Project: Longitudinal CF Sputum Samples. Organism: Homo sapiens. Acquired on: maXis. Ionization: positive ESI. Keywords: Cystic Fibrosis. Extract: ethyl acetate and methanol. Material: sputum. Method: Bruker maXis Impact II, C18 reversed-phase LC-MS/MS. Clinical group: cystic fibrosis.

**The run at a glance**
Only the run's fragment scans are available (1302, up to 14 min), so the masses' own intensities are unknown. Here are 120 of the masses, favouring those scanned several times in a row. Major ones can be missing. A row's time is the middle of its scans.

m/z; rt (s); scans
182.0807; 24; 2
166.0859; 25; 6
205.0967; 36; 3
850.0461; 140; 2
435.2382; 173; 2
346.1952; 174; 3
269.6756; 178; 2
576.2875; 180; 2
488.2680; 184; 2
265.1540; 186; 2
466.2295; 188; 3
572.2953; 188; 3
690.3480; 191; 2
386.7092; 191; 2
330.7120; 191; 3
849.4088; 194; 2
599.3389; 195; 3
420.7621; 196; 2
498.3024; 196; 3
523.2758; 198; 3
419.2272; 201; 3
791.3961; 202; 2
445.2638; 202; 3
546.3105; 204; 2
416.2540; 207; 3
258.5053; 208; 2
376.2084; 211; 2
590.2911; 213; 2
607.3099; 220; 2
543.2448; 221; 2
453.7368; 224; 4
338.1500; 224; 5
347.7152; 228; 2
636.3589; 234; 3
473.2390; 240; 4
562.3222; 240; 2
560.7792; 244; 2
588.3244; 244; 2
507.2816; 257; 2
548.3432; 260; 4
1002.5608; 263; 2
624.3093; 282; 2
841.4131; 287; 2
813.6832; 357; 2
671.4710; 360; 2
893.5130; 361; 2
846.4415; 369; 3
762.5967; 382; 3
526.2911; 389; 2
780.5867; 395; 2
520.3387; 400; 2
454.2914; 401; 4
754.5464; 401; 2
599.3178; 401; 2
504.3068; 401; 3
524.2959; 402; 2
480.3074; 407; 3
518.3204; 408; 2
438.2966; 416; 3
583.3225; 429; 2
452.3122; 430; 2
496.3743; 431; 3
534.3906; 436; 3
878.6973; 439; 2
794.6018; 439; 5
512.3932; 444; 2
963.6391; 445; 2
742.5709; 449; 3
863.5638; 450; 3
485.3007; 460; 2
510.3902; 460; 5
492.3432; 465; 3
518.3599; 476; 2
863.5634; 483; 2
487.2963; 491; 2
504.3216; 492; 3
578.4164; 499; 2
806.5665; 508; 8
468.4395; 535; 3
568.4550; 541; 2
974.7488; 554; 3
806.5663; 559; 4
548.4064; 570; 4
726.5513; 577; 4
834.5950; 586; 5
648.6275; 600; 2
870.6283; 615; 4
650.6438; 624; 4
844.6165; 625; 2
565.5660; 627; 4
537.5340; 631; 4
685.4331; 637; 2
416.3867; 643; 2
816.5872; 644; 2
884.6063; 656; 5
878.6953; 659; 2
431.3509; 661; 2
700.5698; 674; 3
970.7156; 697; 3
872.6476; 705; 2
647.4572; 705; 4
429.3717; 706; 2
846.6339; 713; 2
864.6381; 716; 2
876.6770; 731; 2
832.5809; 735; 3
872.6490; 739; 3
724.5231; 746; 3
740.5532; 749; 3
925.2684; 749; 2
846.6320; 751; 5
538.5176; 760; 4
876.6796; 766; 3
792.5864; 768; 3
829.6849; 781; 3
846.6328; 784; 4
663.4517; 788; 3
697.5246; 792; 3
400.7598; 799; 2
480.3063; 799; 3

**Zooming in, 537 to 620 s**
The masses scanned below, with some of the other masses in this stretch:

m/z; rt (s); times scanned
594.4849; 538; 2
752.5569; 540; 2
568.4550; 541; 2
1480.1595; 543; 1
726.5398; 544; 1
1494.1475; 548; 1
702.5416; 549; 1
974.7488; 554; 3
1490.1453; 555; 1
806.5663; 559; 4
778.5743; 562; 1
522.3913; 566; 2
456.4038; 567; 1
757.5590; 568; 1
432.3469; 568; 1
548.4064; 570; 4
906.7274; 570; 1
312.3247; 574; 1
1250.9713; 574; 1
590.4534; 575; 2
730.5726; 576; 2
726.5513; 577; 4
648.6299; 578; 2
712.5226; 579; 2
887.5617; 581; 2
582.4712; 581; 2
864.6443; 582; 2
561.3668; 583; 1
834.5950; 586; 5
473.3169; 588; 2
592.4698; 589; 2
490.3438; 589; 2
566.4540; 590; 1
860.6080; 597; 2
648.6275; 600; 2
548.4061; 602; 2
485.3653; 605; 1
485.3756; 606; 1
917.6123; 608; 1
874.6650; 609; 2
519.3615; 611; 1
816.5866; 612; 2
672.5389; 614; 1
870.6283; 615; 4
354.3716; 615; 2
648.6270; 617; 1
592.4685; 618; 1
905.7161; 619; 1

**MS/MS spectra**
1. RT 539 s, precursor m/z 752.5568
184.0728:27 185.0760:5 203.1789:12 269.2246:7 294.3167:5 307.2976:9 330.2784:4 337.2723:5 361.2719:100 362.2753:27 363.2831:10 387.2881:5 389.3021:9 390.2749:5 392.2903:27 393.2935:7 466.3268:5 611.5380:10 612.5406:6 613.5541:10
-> Ion formula C43H79NO7P+; adduct and structure open. Likely class: Glycerophospholipids.
Peak assignments: 613.5541 C41H73O3+ | 611.5380 C41H71O3+ | 466.3268 C23H49NO6P+ | 392.2903 C20H43NO4P+ | 390.2749 C20H41NO4P+ | 387.2881 C25H39O3+ | 361.2719 C23H37O3+ | 337.2723 C21H37O3+ | 330.2784 C22H36NO+ | 307.2976 C21H39O+ | 269.2246 C20H29+ | 203.1789 C15H23+

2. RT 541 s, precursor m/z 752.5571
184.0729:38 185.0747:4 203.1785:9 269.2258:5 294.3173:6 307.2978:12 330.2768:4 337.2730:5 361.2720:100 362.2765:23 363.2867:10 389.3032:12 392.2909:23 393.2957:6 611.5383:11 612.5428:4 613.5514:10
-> Ion formula C43H79NO7P+; adduct and structure open. Likely class: Glycerophospholipids.
Peak assignments: 613.5514 C41H73O3+ | 611.5383 C41H71O3+ | 392.2909 C20H43NO4P+ | 389.3032 C25H41O3+ | 361.2720 C23H37O3+ | 337.2730 C21H37O3+ | 307.2978 C21H39O+ | 269.2258 C20H29+ | 203.1785 C15H23+

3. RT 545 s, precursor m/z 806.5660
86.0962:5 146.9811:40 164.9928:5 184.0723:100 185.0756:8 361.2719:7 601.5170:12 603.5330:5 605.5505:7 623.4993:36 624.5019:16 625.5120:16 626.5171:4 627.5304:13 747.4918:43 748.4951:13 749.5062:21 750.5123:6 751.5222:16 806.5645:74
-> Likely formula C46H80NO8P ([M+H]+, ion C46H81NO8P+). Likely class: Glycerophospholipids.
Peak assignments: 806.5645 C46H81NO8P+ precursor | 751.5222 C43H76O8P+ | 749.5062 C43H74O8P+ | 747.4918 C43H72O8P+ | 627.5304 C41H71O4+ | 605.5505 C39H73O4+ | 603.5330 C39H71O4+ | 601.5170 C39H69O4+ | 361.2719 C23H37O3+ | 86.0962 C5H12N+

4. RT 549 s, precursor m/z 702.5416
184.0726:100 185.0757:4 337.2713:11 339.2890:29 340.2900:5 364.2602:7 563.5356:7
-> Ion formula C39H77NO7P+; adduct and structure open. Likely class: Glycerophospholipids.
Peak assignments: 364.2602 C18H39NO4P+ | 339.2890 C21H39O3+

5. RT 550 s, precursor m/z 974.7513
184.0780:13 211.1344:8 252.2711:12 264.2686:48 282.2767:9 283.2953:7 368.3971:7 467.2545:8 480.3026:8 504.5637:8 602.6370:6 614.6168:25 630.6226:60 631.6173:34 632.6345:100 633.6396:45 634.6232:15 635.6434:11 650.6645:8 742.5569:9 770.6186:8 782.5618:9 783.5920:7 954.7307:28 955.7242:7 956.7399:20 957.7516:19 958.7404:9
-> Likely formula C54H103NO13 ([M+H]+, ion C54H104NO13+). Likely class: Sphingolipids. This scan alone may not settle the call.
Peak assignments: 956.7399 C54H102NO12+ | 782.5618 C40H80NO13+ | 632.6345 C42H82NO2+ | 264.2686 C18H34N+
Chance of each structure for C54H103NO13 [M+H]+: 9% CCCCCCCCCCCCCC=CC(O)C(COC1OC(CO)C(O)C(OC2OC(CO)C(O)C(O)C2O)C1O)NC(=O)CCCCCCCCCCCCCCCCCCCCCCC | 7% CCCCCCCCCCCCCC=CC(O)C(COC1OC(CO)C(O)C(O)C1OC1OC(CO)C(O)C(O)C1O)NC(=O)CCCCCCCCCCCCCCCCCCCCCCC | 84% none of these

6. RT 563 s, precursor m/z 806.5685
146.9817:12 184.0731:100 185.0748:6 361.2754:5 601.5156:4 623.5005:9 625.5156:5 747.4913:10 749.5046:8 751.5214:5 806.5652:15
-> Likely formula C46H80NO8P ([M+H]+, ion C46H81NO8P+). Likely class: Glycerophospholipids.
Peak assignments: 806.5652 C46H81NO8P+ precursor | 747.4913 C43H72O8P+ | 601.5156 C39H69O4+

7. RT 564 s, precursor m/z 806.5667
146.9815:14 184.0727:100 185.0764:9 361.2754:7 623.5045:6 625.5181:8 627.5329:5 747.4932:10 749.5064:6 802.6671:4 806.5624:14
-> Likely formula C46H80NO8P ([M+H]+, ion C46H81NO8P+). Likely class: Glycerophospholipids.
Peak assignments: 806.5624 C46H81NO8P+ precursor | 749.5064 C43H74O8P+ | 747.4932 C43H72O8P+ | 627.5329 C41H71O4+ | 625.5181 C41H69O4+

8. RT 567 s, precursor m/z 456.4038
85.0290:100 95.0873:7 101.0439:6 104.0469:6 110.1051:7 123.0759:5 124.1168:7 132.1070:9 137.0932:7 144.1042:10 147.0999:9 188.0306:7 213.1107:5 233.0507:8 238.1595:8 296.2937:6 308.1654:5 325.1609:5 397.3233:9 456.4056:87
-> Ion formula C27H54NO4+; adduct and structure open. Likely class: Fatty Acyls.
Peak assignments: 456.4056 C27H54NO4+ precursor | 296.2937 C19H38NO+ | 213.1107 C11H17O4+ | 85.0290 C4H5O2+

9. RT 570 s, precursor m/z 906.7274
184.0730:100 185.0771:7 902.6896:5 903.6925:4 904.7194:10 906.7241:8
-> Likely formula C54H100NO7P ([M+H]+, ion C54H101NO7P+). Likely class: Glycerophospholipids.

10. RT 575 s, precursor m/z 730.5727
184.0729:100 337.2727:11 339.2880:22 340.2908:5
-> Ion formula C41H81NO7P+; adduct and structure open. Likely class: Glycerophospholipids.
Peak assignments: 339.2880 C21H39O3+ | 337.2727 C21H37O3+

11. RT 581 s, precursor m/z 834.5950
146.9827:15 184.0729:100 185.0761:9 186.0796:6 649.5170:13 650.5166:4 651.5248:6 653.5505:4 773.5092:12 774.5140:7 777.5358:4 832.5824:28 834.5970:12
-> [M+H]+ of PC 40:6, C48H84NO8P.

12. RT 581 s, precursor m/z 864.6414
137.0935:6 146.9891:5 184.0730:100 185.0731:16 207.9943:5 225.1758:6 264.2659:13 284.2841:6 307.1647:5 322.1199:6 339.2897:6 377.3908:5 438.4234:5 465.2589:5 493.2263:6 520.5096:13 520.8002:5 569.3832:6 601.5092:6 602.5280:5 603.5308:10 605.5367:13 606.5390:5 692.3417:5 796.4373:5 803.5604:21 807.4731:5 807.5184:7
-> Fragments are those of a phosphatidylcholine. Mass fits PC 42:5, C50H90NO8P, as [M+H]+. Sum composition; the individual chains are not resolved.
Peak assignments: 605.5367 C38H71NO4+• | 603.5308 C39H71O4+ | 465.2589 C22H42O8P+ | 339.2897 C21H39O3+ | 322.1199 C16H21NO4P+ | 307.1647 C14H28O5P+

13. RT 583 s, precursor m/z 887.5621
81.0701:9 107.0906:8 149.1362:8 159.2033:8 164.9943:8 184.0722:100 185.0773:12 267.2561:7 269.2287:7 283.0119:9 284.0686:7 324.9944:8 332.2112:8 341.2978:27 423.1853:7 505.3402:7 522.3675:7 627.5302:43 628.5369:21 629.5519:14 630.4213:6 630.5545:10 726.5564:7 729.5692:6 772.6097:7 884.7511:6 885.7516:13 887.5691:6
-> By mass alone: 81.0701 C6H9+.

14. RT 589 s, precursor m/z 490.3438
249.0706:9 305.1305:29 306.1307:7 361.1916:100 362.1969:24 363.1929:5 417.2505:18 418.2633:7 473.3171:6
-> Ion formula probably C29H49NO3P+. Likely class: Benzene and substituted derivatives. This scan alone may not settle the call.
Peak assignments: 473.3171 C29H46O3P+ | 361.1916 C21H30O3P+
Chance of each structure for C29H45O3P [M+NH4]+: 29% bis(2,4-ditert-butylphenyl) methyl phosphite, COP(Oc1ccc(C(C)(C)C)cc1C(C)(C)C)Oc1ccc(C(C)(C)C)cc1C(C)(C)C | 8% CC(C)(C)c1ccc(OP(C)(=O)Oc2ccc(C(C)(C)C)cc2C(C)(C)C)c(C(C)(C)C)c1 | 63% none of these

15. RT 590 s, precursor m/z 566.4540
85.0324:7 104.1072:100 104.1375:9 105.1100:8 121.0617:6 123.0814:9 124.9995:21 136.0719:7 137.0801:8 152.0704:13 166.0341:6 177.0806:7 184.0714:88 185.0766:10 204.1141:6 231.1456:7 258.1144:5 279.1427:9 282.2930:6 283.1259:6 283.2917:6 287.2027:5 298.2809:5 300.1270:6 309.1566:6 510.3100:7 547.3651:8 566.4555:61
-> Tentatively the lipid LPC O-22:0 (C30H64NO6P, [M+H]+).
Peak assignments: 566.4555 C30H65NO6P+ precursor | 152.0704 C8H10NO2+ | 124.9995 C2H6O4P+ | 104.1072 C5H14NO+

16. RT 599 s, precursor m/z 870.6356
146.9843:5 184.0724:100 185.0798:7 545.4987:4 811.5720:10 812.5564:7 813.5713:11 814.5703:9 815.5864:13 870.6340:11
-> Ion formula probably C52H89NO7P+. Likely class: Glycerophospholipids.
Peak assignments: 870.6340 C52H89NO7P+ precursor | 814.5703 C48H81NO7P+ | 812.5564 C48H79NO7P+ | 185.0798 C9H13O4+ | 146.9843 C4H4O4P+

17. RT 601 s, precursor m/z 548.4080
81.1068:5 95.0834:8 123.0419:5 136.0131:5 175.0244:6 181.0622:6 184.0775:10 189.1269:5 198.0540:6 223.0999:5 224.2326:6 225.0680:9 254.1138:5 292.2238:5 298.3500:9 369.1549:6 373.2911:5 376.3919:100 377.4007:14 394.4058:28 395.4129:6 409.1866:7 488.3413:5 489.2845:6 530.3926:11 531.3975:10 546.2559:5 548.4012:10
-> Likely the lipid LPE O-24:2 (C29H58NO6P, [M+H]+). This scan alone may not settle the call.
Peak assignments: 548.4012 C29H59NO6P+ precursor | 376.3919 C26H50N+ | 254.1138 C9H21NO5P+ | 189.1269 C13H17O+ | 181.0622 C6H14O4P+

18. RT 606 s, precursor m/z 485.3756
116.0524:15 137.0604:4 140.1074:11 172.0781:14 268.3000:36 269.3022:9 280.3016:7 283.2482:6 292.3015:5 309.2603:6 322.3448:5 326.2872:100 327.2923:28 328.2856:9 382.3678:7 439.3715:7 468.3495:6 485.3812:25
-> Likely formula C27H52N2O3S ([M+H]+, ion C27H53N2O3S+). Likely class: Carboxylic acids and derivatives.
Peak assignments: 485.3812 C27H53N2O3S+ precursor | 468.3495 C27H50NO3S+ | 439.3715 C26H51N2OS+ | 382.3678 C24H48NO2+ | 326.2872 C20H40NS+ | 322.3448 C22H44N+ | 309.2603 C20H37S+ | 268.3000 C18H38N+ | 172.0781 C8H14NOS+ | 140.1074 C8H14NO+ | 116.0524 C5H10NS+

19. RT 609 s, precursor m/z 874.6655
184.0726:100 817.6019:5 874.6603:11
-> Tentatively the lipid PC O-44:7 (C52H92NO7P, [M+H]+). This scan alone may not settle the call.

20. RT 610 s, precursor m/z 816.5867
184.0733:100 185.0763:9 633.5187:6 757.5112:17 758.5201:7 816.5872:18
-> Ion formula probably C46H84NNaO7P+. Likely class: Glycerophospholipids.
Peak assignments: 816.5872 C46H84NNaO7P+ precursor | 757.5112 C43H75NaO7P+

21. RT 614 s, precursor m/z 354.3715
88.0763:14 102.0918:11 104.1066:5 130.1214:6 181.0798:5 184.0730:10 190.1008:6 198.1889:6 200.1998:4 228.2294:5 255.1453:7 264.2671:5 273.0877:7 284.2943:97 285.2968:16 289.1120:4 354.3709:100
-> Likely formula C23H47NO ([M+H]+, ion C23H48NO+). This scan alone may not settle the call.
Peak assignments: 354.3709 C23H48NO+ precursor | 284.2943 C18H38NO+ | 200.1998 C12H26NO+ | 130.1214 C7H16NO+ | 104.1066 C5H14NO+ | 102.0918 C5H12NO+ | 88.0763 C4H10NO+
Chance of each structure for C23H47NO [M+H]+: 9% N-(3-methylbutyl)octadecanamide, CCCCCCCCCCCCCCCCCC(=O)NCCC(C)C | 8% amylamine-C18:0, CCCCCCCCCCCCCCCCCC(=O)NCCCCC | 83% none of these

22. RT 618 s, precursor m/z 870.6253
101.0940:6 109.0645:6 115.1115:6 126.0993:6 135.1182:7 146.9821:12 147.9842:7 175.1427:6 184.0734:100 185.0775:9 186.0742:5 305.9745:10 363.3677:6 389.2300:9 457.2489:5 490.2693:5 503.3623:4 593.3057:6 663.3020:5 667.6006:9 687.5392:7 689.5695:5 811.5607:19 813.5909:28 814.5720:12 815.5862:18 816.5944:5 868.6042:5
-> By mass alone: 115.1115 C7H15O+, 109.0645 C7H9O+.

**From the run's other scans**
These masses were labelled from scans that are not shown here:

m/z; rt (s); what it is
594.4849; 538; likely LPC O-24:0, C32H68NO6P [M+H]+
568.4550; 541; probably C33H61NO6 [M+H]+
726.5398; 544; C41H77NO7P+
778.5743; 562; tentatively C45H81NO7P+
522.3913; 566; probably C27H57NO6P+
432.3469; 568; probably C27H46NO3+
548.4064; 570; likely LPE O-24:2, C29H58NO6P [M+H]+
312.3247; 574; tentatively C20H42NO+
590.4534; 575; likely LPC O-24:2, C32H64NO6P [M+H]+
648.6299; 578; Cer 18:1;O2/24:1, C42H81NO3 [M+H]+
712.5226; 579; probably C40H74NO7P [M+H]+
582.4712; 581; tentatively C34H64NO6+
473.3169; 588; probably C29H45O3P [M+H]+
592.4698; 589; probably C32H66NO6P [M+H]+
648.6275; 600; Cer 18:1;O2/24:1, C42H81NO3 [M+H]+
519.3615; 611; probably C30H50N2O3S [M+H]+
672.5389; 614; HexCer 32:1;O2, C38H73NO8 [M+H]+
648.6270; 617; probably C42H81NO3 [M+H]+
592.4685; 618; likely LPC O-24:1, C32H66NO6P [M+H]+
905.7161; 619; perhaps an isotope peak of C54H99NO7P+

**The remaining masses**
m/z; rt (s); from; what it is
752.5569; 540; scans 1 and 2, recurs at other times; C43H79NO7P+ (perhaps background, or a peak's tail)
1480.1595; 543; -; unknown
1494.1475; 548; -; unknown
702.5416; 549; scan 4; C39H77NO7P+
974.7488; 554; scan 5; probably C54H103NO13 [M+H]+
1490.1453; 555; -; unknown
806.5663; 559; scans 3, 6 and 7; probably C46H80NO8P [M+H]+
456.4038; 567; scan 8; C27H54NO4+
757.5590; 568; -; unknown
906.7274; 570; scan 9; probably C54H100NO7P [M+H]+
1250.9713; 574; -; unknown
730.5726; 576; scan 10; C41H81NO7P+
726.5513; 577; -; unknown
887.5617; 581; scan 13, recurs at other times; unknown (perhaps background, or a peak's tail)
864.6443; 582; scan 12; PC 42:5, C50H90NO8P [M+H]+
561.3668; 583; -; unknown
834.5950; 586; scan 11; PC 40:6, C48H84NO8P [M+H]+
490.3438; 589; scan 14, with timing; probably [M+NH4]+ of the molecule that gives 473.3169 (C29H45O3P)
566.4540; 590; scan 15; tentatively LPC O-22:0, C30H64NO6P [M+H]+
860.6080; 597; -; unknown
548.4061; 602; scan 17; likely LPE O-24:2, C29H58NO6P [M+H]+
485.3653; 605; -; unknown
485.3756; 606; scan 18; probably C27H52N2O3S [M+H]+
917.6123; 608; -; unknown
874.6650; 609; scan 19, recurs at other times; tentatively PC O-44:7, C52H92NO7P [M+H]+ (perhaps background, or a peak's tail)
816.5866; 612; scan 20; tentatively C46H84NNaO7P+
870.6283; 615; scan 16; tentatively C52H89NO7P+
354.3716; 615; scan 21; probably C23H47NO [M+H]+

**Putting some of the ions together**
- At 588 s, 2 masses probably come from one molecule, C29H45O3P: 473.3169 [M+H]+ and 490.3438 [M+NH4]+.